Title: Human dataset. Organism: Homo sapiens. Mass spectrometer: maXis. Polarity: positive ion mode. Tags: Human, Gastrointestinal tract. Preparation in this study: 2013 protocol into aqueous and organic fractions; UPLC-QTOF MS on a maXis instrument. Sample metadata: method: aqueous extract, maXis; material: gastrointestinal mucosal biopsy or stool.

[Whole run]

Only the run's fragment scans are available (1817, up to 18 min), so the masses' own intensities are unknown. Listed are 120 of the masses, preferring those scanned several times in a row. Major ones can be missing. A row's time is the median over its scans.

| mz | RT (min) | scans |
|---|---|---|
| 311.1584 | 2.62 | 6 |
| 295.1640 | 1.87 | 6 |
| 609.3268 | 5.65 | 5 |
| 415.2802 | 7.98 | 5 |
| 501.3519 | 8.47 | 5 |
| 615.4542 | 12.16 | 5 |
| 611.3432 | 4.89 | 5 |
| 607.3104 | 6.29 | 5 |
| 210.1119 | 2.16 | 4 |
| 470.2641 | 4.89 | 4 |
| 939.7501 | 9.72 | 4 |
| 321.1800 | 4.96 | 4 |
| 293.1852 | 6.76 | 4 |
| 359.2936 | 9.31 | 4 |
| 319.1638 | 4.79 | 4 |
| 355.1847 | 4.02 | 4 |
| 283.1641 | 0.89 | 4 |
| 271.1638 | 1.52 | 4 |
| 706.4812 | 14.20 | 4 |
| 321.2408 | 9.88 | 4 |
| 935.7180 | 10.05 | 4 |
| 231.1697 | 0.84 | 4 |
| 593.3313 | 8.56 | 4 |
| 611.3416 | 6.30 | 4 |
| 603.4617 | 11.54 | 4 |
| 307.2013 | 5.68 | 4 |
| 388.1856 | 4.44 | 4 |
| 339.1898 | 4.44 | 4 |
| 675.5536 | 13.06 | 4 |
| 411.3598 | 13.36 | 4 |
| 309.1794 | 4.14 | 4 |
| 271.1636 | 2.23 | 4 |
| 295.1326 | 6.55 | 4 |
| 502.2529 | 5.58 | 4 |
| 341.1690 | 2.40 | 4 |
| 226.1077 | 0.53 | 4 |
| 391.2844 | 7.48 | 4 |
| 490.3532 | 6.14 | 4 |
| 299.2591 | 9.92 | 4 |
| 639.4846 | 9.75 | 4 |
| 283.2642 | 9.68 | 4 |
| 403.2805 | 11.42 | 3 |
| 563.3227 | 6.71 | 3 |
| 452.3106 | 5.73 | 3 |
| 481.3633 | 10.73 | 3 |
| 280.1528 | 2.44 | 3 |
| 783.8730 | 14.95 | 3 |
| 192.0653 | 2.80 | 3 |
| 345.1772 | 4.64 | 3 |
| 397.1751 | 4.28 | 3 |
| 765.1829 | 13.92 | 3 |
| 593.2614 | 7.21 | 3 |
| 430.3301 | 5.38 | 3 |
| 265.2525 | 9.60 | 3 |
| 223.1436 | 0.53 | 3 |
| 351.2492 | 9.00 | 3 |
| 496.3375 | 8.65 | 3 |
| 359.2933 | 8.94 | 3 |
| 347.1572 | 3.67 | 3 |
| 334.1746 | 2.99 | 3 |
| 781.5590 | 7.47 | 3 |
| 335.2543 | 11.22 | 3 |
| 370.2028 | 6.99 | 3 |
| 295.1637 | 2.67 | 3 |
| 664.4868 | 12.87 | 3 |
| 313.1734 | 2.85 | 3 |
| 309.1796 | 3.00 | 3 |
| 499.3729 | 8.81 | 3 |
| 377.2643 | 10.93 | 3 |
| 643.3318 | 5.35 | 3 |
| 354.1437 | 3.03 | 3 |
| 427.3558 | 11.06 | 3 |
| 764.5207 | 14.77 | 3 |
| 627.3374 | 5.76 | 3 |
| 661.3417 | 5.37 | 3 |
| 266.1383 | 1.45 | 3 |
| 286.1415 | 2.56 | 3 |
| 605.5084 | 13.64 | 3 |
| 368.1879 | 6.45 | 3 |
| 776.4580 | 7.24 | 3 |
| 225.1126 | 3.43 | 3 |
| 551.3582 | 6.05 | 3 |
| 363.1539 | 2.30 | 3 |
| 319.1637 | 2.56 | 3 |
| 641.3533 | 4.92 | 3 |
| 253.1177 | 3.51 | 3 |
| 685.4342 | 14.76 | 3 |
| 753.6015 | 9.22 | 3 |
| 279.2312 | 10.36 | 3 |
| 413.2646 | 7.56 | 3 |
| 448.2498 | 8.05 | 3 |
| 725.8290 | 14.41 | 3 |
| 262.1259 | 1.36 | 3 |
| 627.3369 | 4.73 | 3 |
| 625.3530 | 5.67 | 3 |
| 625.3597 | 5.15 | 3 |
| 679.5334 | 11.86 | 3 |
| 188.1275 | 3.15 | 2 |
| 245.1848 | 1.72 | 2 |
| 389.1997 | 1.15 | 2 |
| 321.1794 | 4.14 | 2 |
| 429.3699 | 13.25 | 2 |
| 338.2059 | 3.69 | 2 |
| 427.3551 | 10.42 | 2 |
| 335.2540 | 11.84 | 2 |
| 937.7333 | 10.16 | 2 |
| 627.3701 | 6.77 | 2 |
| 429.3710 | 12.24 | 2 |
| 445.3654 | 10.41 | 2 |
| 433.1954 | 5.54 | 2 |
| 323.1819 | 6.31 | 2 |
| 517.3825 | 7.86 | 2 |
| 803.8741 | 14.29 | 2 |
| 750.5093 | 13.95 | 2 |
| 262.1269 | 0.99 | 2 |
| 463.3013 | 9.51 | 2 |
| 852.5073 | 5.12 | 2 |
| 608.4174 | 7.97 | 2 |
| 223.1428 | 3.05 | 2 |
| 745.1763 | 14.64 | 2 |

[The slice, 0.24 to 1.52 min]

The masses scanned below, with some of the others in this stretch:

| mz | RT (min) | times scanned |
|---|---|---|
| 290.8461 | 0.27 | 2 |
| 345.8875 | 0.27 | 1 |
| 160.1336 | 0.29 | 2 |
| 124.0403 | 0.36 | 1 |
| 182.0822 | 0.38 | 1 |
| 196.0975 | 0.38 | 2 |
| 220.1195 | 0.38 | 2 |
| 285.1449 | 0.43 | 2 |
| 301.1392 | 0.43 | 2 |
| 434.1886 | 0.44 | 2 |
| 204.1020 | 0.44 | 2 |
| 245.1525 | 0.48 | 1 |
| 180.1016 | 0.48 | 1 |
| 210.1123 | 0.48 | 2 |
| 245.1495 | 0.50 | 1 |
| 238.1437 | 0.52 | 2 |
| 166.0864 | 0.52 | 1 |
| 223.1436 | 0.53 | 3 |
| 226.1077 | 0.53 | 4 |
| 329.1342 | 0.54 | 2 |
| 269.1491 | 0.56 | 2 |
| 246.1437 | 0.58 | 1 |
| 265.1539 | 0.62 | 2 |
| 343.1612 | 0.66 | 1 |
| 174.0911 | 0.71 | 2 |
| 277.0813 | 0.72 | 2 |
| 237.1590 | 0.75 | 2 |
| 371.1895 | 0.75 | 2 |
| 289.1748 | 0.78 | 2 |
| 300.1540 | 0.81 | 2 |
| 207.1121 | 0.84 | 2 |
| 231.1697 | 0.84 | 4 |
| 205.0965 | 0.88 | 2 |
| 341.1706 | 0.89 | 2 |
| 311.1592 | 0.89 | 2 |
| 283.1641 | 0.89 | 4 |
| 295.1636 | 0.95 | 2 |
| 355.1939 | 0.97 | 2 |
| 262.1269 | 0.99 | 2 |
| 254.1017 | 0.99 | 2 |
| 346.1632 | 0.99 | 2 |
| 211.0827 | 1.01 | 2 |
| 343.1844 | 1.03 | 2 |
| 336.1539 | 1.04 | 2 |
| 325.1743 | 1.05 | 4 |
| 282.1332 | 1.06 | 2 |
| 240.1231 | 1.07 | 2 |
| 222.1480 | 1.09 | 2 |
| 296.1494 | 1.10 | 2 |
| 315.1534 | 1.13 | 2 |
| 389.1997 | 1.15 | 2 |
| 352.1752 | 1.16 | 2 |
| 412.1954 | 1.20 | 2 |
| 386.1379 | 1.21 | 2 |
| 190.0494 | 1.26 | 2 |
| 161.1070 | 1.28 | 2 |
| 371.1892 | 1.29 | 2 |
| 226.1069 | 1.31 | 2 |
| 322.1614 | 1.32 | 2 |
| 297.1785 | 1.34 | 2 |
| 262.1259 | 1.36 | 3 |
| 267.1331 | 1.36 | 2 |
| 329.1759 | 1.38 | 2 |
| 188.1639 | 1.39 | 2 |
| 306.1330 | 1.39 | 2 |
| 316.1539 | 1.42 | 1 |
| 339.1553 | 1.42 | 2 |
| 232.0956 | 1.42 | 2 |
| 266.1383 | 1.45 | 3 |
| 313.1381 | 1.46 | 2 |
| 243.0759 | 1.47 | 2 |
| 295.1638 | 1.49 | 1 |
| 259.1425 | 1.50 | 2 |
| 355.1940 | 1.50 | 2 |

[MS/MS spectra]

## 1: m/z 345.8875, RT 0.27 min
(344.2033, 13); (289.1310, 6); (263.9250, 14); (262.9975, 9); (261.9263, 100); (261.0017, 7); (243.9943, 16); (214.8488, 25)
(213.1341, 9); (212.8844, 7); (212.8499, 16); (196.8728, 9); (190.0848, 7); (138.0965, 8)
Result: Not annotated.

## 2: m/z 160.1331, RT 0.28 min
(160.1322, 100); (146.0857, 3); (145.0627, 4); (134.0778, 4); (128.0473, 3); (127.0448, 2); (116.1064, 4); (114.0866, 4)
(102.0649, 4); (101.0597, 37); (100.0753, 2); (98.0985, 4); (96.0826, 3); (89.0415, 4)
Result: Composition C8H18NO2+; not identified further.
Peaks: 100.0753: C5H10NO+ (C3H8O lost) | 101.0597: C5H9O2+ (C3H9N lost) | 116.1064: C6H14NO+ (C2H4O lost) | 160.1322: C8H18NO2+ precursor

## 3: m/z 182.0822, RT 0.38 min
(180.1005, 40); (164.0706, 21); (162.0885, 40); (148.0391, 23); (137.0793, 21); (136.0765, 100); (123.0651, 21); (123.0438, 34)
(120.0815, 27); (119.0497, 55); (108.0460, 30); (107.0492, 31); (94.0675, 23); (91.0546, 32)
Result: Precursor loses CH2O2 to 136.0765. Small ions: 136.0765 C8H10NO+, 120.0815 C8H10N+, 91.0546 C7H7+. Often a marker: 136.0765 (tyrosine immonium), 120.0815 (phenylalanine immonium), 91.0546 (benzyl or tropylium); isomers are possible.

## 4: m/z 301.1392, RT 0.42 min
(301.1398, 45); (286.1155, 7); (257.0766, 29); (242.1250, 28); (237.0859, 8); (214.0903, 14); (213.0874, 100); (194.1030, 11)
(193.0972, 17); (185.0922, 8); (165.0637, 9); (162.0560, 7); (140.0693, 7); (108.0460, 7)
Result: C13H21N2O6+; most likely C13H20N2O6 as [M+H]+. No structure assigned.
Peaks: 185.0922: C8H13N2O3+ | 193.0972: C10H13N2O2+ | 194.1030: C7H16NO5+ | 213.0874: C9H13N2O4+ (C4H8O2 lost) | 237.0859: C11H13N2O4+ | 242.1250: C11H18N2O4+• | 257.0766: C10H13N2O6+ (C3H8 lost) | 301.1398: C13H21N2O6+ precursor

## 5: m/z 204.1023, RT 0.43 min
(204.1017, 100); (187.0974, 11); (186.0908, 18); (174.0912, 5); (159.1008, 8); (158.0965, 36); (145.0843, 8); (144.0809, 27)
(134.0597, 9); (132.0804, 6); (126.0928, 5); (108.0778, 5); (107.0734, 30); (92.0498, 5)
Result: Composition C12H14NO2+; not identified further.
Peaks: 92.0498: C6H6N+ | 107.0734: C7H9N+• | 132.0804: C9H10N+ (C3H4O2 lost) | 134.0597: C8H8NO+ (C4H6O lost) | 144.0809: C10H10N+ (C2H4O2 lost) | 158.0965: C11H12N+ (CH2O2 lost) | 174.0912: C11H12NO+ (CH2O lost) | 186.0908: C12H12NO+ (H2O lost) | 204.1017: C12H14NO2+ precursor
Candidates for C12H13NO2 [M+H]+, with the chance of each: Cc1ccc(Cc2ccc(CO)o2)cn1 (in silico) 11% | something else 89%

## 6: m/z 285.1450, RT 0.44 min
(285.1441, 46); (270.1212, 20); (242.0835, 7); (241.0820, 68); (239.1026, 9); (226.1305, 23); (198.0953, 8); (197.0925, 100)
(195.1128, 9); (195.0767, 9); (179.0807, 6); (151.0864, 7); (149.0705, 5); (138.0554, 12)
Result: [M+H]+ of C13H20N2O5. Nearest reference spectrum Palythene, CC=CNC1=C(OC)C(=NCC(=O)O)CC(O)(CO)C1; the fit is partial, so an isomer is as likely. Could also be CCC=NC1=C(OC)C(=NCC(=O)O)CC(O)(CO)C1.
Peaks: 138.0554: C7H8NO2+ | 179.0807: C9H11N2O2+ | 195.1128: C10H15N2O2+ (C3H6O3 lost) | 197.0925: C9H13N2O3+ (C4H8O2 lost) | 226.1305: C11H18N2O3+• | 239.1026: C11H15N2O4+ (C2H6O lost) | 241.0820: C10H13N2O5+ (C3H8 lost) | 270.1212: C12H18N2O5+• | 285.1441: C13H21N2O5+ precursor

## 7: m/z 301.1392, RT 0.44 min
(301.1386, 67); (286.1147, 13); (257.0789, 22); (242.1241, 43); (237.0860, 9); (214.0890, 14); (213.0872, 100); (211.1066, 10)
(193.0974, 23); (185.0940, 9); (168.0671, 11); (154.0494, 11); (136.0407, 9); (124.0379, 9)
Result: C13H21N2O6+; most likely C13H20N2O6 as [M+H]+. No structure assigned.
Peaks: 154.0494: C7H8NO3+ | 168.0671: C11H8N2+• | 193.0974: C10H13N2O2+ | 211.1066: C10H15N2O3+ (C3H6O3 lost) | 213.0872: C9H13N2O4+ (C4H8O2 lost) | 237.0860: C11H13N2O4+ | 286.1147: C12H18N2O6+• | 301.1386: C13H21N2O6+ precursor

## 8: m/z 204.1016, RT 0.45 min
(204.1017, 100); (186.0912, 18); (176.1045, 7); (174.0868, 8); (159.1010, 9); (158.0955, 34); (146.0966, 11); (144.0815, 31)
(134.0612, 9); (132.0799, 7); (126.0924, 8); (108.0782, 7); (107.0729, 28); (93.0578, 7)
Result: Composition C12H14NO2+; not identified further.
Peaks: 93.0578: C6H7N+• | 107.0729: C7H9N+• | 132.0799: C9H10N+ (C3H4O2 lost) | 144.0815: C10H10N+ (C2H4O2 lost) | 146.0966: C10H12N+ (C2H2O2 lost) | 158.0955: C11H12N+ (CH2O2 lost) | 186.0912: C12H12NO+ (H2O lost) | 204.1017: C12H14NO2+ precursor
Candidates for C12H13NO2 [M+H]+, with the chance of each: Cc1ccc(Cc2ccc(CO)o2)cn1 (in silico) 11% | something else 89%

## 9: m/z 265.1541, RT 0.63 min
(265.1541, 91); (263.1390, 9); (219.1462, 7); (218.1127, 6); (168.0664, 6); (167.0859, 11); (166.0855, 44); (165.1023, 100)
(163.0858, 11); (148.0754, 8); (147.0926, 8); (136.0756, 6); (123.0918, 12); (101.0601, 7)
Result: Ion formula probably C14H21N2O3+.
Peaks: 101.0601: C5H9O2+ | 123.0918: C7H11N2+ | 136.0756: C8H10NO+ | 147.0926: C9H11N2+ | 148.0754: C9H10NO+ | 163.0858: C9H11N2O+ | 165.1023: C9H13N2O+ | 166.0855: C9H12NO2+ (C5H9NO lost) | 168.0664: C8H10NO3+ (C6H11N lost) | 265.1541: C14H21N2O3+ precursor

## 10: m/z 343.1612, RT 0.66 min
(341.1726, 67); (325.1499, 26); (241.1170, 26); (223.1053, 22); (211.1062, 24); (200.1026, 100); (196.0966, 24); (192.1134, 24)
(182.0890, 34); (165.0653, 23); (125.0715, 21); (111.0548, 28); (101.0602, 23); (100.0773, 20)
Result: Precursor loses H2O to 325.1499. Small ions: 125.0715 C6H9N2O+, 111.0548 C5H7N2O+, 101.0602 C5H9O2+.

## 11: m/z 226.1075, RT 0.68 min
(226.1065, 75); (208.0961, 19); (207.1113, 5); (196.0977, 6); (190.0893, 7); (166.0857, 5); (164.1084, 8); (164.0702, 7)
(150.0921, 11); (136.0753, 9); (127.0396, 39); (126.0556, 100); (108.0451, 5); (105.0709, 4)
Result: Composition C11H16NO4+; not identified further.
Peaks: 108.0451: C6H6NO+ | 126.0556: C6H8NO2+ | 127.0396: C6H7O3+ (C5H9NO lost) | 136.0753: C8H10NO+ (C3H6O3 lost) | 150.0921: C9H12NO+ (C2H4O3 lost) | 164.0702: C9H10NO2+ (C2H6O2 lost) | 166.0857: C9H12NO2+ (C2H4O2 lost) | 196.0977: C10H14NO3+ (CH2O lost) | 208.0961: C11H14NO3+ (H2O lost) | 226.1065: C11H16NO4+ precursor

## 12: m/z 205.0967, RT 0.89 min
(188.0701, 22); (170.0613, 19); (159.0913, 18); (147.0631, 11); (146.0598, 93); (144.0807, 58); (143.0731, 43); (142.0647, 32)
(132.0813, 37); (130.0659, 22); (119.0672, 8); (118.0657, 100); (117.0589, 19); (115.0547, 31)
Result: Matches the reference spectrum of Tryptophan. Formula C11H12N2O2, ion [M+H]+, structure c1ccc2[nH]cc(CC(N)C(=O)O)c2c1.
Peaks: 115.0547: C9H7+ (C2H6N2O2 lost) | 118.0657: C8H8N+ from *c1c[nH]c2ccccc12 | 130.0659: C9H8N+ indolylmethyl (quinolinium) | 132.0813: C9H10N+ from *Cc1c[nH]c2ccccc12 | 142.0647: C10H8N+ (CH5NO2 lost) | 143.0731: C10H9N+• | 144.0807: C10H10N+ (CH3NO2 lost) | 146.0598: C9H8NO+ (C2H5NO lost) | 159.0913: C10H11N2+ tryptophan immonium | 188.0701: C11H10NO2+ (NH3 lost)

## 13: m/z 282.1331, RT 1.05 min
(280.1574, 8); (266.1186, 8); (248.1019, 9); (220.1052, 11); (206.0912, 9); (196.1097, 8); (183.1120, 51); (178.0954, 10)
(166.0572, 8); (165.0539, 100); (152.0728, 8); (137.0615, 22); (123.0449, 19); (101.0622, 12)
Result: Composition C14H20NO5+; not identified further.
Peaks: 123.0449: C7H7O2+ | 165.0539: C9H9O3+

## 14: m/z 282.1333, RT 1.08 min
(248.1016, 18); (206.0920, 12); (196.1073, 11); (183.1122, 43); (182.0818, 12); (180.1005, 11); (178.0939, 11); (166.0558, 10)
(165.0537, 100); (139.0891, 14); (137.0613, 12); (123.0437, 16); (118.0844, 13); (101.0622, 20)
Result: Ion formula probably C14H20NO5+.

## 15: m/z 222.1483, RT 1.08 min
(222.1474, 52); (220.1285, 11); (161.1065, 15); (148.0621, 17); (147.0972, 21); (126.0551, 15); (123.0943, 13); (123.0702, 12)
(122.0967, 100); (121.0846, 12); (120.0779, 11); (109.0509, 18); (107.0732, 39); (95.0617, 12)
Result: Composition C13H20NO2+; not identified further.
Peaks: 107.0732: C7H9N+• | 122.0967: C8H12N+ | 126.0551: C6H8NO2+ (C7H12 lost) | 222.1474: C13H20NO2+ precursor

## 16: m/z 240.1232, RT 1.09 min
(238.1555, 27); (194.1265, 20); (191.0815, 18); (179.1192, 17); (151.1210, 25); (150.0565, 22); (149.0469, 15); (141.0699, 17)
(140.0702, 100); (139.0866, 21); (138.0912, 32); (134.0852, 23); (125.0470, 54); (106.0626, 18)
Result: Ion formula probably C12H18NO4+. Some main peaks are unassigned, so the spectrum may be mixed.

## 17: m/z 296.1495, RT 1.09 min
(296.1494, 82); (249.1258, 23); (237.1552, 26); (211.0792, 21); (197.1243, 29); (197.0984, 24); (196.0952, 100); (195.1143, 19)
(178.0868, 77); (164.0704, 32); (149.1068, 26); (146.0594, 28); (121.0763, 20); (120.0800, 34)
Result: Ion formula probably C15H22NO5+.

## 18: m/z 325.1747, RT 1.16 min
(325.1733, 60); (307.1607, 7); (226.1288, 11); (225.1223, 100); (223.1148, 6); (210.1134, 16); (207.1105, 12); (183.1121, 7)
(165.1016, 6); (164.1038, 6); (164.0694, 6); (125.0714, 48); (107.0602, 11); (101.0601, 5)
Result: C16H25N2O5+; most likely C16H24N2O5 as [M+H]+. No structure assigned.
Peaks: 101.0601: C5H9O2+ | 107.0602: C6H7N2+ | 125.0714: C6H9N2O+ | 164.0694: C9H10NO2+ | 165.1016: C9H13N2O+ | 183.1121: C9H15N2O2+ | 210.1134: C11H16NO3+ | 225.1223: C11H17N2O3+ | 325.1733: C16H25N2O5+ precursor

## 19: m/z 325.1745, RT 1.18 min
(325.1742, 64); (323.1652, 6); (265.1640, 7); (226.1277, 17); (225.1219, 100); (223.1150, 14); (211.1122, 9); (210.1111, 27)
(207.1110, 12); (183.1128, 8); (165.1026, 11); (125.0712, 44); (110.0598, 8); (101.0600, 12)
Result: C16H25N2O5+; most likely C16H24N2O5 as [M+H]+. No structure assigned. This scan alone may not settle the call.
Peaks: 101.0600: C5H9O2+ | 110.0598: C6H8NO+ | 125.0712: C6H9N2O+ | 165.1026: C9H13N2O+ | 183.1128: C9H15N2O2+ | 210.1111: C11H16NO3+ | 225.1219: C11H17N2O3+ | 325.1742: C16H25N2O5+ precursor

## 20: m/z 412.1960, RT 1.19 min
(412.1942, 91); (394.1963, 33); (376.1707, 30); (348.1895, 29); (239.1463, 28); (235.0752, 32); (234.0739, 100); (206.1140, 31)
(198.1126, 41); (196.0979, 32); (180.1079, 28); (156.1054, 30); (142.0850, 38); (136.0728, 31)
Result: Not annotated.

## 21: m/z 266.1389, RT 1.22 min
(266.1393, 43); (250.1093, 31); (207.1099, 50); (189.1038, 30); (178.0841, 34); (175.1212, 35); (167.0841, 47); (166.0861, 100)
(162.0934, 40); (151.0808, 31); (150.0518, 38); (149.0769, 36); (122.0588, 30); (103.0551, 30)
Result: Composition C14H20NO4+; not identified further. This scan alone may not settle the call.

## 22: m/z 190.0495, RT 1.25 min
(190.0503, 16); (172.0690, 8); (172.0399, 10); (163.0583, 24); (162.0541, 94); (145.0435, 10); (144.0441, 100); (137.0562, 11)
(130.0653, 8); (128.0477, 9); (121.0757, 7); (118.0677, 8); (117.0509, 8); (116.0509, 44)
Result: C10H8NO3+; most likely C10H7NO3 as [M+H]+. No structure assigned. This scan alone may not settle the call.
Peaks: 144.0441: C9H6NO+ (CH2O2 lost) | 162.0541: C9H8NO2+ (CO lost) | 172.0399: C10H6NO2+ (H2O lost) | 190.0503: C10H8NO3+ precursor

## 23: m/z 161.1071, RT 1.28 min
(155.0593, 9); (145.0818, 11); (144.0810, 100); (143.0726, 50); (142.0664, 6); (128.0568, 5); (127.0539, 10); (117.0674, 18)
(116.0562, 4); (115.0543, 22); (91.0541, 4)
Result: [M+H]+ of C10H12N2, probably Tryptamine, NCCc1c[nH]c2ccccc12.
Peaks: 91.0541: C7H7+ (C3H6N2 lost) | 115.0543: C9H7+ (CH6N2 lost) | 143.0726: C10H9N+• | 144.0810: C10H10N+ (NH3 lost)
Candidates for C10H12N2 [M+H]+, with the chance of each: Tryptamine, NCCc1c[nH]c2ccccc12 82% | something else 18%

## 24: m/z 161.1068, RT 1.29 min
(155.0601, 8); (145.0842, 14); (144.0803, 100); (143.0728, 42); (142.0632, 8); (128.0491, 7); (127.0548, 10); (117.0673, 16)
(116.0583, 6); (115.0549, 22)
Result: [M+H]+ of C10H12N2, probably Tryptamine, NCCc1c[nH]c2ccccc12.
Peaks: 115.0549: C9H7+ (CH6N2 lost) | 143.0728: C10H9N+• | 144.0803: C10H10N+ (NH3 lost)
Candidates for C10H12N2 [M+H]+, with the chance of each: Tryptamine, NCCc1c[nH]c2ccccc12 82% | something else 18%

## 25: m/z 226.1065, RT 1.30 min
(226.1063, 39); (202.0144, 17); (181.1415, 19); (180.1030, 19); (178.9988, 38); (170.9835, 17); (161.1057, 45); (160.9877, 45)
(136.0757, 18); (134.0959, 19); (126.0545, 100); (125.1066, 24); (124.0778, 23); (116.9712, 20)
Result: C11H16NO4+; most likely C11H15NO4 as [M+H]+. No structure assigned. Some main peaks are unassigned, so the spectrum may be mixed.

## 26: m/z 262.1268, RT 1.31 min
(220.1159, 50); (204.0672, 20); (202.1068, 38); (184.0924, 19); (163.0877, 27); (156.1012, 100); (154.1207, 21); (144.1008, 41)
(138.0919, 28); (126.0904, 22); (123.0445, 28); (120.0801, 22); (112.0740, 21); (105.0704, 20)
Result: Precursor loses C2H2O to 220.1159, C2H4O2 to 202.1068. Small ions: 138.0919 C8H12NO+, 120.0801 C8H10N+, 105.0704 C8H9+. Often a marker: 120.0801 (phenylalanine immonium); isomers are possible.

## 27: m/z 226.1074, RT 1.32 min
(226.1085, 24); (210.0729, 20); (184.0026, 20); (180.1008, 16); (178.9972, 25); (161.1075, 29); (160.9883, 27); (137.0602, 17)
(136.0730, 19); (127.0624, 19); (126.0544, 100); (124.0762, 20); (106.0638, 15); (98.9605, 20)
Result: Ion formula probably C11H16NO4+.

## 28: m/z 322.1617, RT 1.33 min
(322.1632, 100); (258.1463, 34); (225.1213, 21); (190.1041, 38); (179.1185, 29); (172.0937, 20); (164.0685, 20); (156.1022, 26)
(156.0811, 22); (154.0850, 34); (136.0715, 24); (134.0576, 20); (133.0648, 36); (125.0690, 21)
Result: Ion formula probably C15H25NNaO5+.
Peaks: 133.0648: C9H9O+ | 134.0576: C6H9NNaO+ | 156.0811: C11H10N+ | 156.1022: C8H14NO2+ | 164.0685: C7H11NNaO2+ | 172.0937: C6H15NNaO3+ | 258.1463: C14H21NNaO2+ (CH2O2 + H2O lost) | 322.1632: C15H25NNaO5+ precursor

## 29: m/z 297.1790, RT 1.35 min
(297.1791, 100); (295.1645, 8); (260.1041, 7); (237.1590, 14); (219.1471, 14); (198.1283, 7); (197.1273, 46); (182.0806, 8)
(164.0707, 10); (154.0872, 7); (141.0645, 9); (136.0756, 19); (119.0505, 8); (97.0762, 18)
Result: Tentative formulas, best first: C15H25N2O4+ 0.22. Precursor loses C2H4O2 to 237.1590. Small ions: 97.0762 C5H9N2+.

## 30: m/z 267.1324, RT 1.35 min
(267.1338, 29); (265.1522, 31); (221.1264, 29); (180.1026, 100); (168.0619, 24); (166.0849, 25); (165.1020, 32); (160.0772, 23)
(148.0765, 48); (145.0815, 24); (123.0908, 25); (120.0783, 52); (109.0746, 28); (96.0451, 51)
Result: Tentative formulas, best first: C13H19N2O4+ 0.74. If right, neutral C13H18N2O4, [M+H]+. If C13H19N2O4+: fragments: 180.1026 C10H14NO2+, 165.1020 C9H13N2O+, 148.0765 C9H10NO+, 123.0908 C7H11N2+, 96.0451 C5H6NO+. Precursor loses CH2O2 to 221.1264.

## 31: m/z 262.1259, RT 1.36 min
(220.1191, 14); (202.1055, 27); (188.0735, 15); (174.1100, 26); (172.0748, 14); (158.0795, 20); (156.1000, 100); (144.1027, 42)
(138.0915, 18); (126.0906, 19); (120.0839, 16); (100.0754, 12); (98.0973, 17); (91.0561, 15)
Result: Tentative formulas, best first: C9H21NNaO6+ 0.09. Precursor loses C2H4O2 to 202.1055. Small ions: 98.0973 C6H12N+.

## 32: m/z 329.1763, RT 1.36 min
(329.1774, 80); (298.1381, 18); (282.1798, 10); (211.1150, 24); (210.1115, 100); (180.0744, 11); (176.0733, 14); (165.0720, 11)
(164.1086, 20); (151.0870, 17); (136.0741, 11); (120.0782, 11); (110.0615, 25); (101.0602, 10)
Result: Small ions: 101.0602 C5H9O2+.

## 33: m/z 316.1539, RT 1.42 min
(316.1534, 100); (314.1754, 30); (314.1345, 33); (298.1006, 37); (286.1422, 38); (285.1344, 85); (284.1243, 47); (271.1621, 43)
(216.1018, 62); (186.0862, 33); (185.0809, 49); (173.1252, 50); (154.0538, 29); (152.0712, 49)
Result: C18H22NO4+; most likely C18H21NO4 as [M+H]+. No structure assigned.

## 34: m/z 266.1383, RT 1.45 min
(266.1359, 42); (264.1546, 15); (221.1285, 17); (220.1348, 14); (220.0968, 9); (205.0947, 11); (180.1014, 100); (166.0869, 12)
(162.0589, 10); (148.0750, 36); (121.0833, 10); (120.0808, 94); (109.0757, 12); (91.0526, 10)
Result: Composition C14H20NO4+; not identified further.
Peaks: 120.0808: C8H10N+ | 148.0750: C9H10NO+ | 166.0869: C9H12NO2+ | 180.1014: C10H14NO2+ (C4H6O2 lost) | 220.0968: C12H14NO3+ (C2H6O lost) | 266.1359: C14H20NO4+ precursor

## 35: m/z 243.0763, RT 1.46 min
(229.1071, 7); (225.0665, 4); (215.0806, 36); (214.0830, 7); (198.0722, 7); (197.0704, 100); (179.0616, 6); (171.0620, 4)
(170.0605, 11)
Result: C13H11N2O3+; most likely C13H10N2O3 as [M+H]+. No structure assigned.
Peaks: 170.0605: C11H8NO+ (C2H3NO2 lost) | 197.0704: C12H9N2O+ (CH2O2 lost) | 215.0806: C12H11N2O2+ (CO lost) | 225.0665: C13H9N2O2+ (H2O lost)
Candidates for C13H10N2O3 [M+H]+, with the chance of each: Cc1nc(C(=O)O)cc2c1[nH]c1ccc(O)cc12 (in silico) 8% | 5-(6-hydroxy-1H-indol-3-yl)-1H-pyrrole-2-carboxylic acid, O=C(O)c1ccc(-c2c[nH]c3cc(O)ccc23)[nH]1 4% | Cc1nc(C(=O)O)cc2c1[nH]c1cc(O)ccc12 (in silico) 3% | 5-(4-hydroxy-1H-indol-3-yl)-1H-pyrrole-2-carboxylic acid, O=C(O)c1ccc(-c2c[nH]c3cccc(O)c23)[nH]1 3% | something else 82%

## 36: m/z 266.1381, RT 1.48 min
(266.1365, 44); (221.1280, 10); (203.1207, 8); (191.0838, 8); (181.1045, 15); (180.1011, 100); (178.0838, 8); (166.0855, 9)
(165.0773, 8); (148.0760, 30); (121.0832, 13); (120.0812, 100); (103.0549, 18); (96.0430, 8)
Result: Composition C14H20NO4+; not identified further.
Peaks: 103.0549: C8H7+ | 120.0812: C8H10N+ | 148.0760: C9H10NO+ | 166.0855: C9H12NO2+ | 180.1011: C10H14NO2+ (C4H6O2 lost) | 266.1365: C14H20NO4+ precursor

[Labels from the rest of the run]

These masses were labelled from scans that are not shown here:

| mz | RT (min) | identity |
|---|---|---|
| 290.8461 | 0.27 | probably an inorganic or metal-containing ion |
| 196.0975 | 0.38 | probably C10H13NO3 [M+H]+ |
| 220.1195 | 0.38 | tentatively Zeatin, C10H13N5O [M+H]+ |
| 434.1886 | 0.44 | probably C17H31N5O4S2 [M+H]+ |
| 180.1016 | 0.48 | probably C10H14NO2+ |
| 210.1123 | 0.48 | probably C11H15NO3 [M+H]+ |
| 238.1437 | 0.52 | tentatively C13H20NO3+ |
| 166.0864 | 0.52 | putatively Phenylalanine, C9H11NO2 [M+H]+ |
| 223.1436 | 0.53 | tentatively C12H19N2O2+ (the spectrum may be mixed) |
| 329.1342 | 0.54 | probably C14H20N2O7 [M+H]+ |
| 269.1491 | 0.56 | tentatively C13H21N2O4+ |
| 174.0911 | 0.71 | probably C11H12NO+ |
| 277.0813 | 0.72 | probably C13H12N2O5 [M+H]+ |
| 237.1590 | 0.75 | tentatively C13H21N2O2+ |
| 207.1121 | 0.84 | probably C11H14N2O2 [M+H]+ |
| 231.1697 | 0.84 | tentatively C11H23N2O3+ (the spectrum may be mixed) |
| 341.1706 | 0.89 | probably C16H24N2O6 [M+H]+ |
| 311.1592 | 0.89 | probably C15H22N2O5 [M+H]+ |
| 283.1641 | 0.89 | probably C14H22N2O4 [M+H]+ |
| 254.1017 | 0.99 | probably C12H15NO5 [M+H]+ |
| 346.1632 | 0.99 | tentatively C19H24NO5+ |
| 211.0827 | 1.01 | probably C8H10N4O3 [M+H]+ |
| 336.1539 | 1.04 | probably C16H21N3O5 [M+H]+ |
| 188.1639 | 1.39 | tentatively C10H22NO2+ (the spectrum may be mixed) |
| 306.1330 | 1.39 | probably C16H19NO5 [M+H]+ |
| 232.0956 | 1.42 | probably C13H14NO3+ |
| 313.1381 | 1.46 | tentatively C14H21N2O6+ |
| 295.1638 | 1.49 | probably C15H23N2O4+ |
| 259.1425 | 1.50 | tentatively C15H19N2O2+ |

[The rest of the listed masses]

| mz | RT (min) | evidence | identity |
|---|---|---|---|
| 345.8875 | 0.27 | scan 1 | no label |
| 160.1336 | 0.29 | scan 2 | C8H18NO2+ |
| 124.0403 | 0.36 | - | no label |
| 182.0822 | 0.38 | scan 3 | no label |
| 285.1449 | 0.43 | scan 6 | tentatively Palythene or an isomer, C13H20N2O5 [M+H]+ |
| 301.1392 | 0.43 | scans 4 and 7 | probably C13H20N2O6 [M+H]+ |
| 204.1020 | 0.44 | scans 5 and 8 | C12H14NO2+ |
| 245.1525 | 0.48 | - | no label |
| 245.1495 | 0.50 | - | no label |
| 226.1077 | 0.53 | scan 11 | C11H16NO4+ |
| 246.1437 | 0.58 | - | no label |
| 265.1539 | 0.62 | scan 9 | tentatively C14H21N2O3+ |
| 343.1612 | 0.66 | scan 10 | no label |
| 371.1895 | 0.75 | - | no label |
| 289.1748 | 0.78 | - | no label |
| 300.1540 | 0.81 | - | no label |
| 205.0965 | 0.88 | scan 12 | putatively Tryptophan, C11H12N2O2 [M+H]+ |
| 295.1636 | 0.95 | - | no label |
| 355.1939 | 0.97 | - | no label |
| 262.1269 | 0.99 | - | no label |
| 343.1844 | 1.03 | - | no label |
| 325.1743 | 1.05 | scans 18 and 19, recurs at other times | probably C16H24N2O5 [M+H]+ (perhaps background, or a peak's tail) |
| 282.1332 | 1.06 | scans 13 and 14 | C14H20NO5+ |
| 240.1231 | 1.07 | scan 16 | tentatively C12H18NO4+ (the spectrum may be mixed) |
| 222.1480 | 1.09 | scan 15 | C13H20NO2+ |
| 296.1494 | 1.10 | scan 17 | tentatively C15H22NO5+ |
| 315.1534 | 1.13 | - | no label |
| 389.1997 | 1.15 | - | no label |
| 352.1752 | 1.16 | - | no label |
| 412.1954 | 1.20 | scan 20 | no label |
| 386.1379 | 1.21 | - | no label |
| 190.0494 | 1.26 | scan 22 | probably C10H7NO3 [M+H]+ |
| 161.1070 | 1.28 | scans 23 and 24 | likely Tryptamine, C10H12N2 [M+H]+ |
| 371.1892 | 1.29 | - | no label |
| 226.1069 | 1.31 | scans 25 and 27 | probably C11H15NO4 [M+H]+ (the spectrum may be mixed) |
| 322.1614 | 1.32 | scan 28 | tentatively C15H25NNaO5+ |
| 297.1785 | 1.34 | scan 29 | no label |
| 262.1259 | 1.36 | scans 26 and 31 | no label |
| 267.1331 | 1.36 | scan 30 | no label |
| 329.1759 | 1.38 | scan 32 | no label |
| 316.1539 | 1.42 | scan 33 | probably C18H21NO4 [M+H]+ |
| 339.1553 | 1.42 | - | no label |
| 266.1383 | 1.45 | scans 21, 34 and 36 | probably C14H20NO4+ |
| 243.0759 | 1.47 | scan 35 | probably C13H10N2O3 [M+H]+ |
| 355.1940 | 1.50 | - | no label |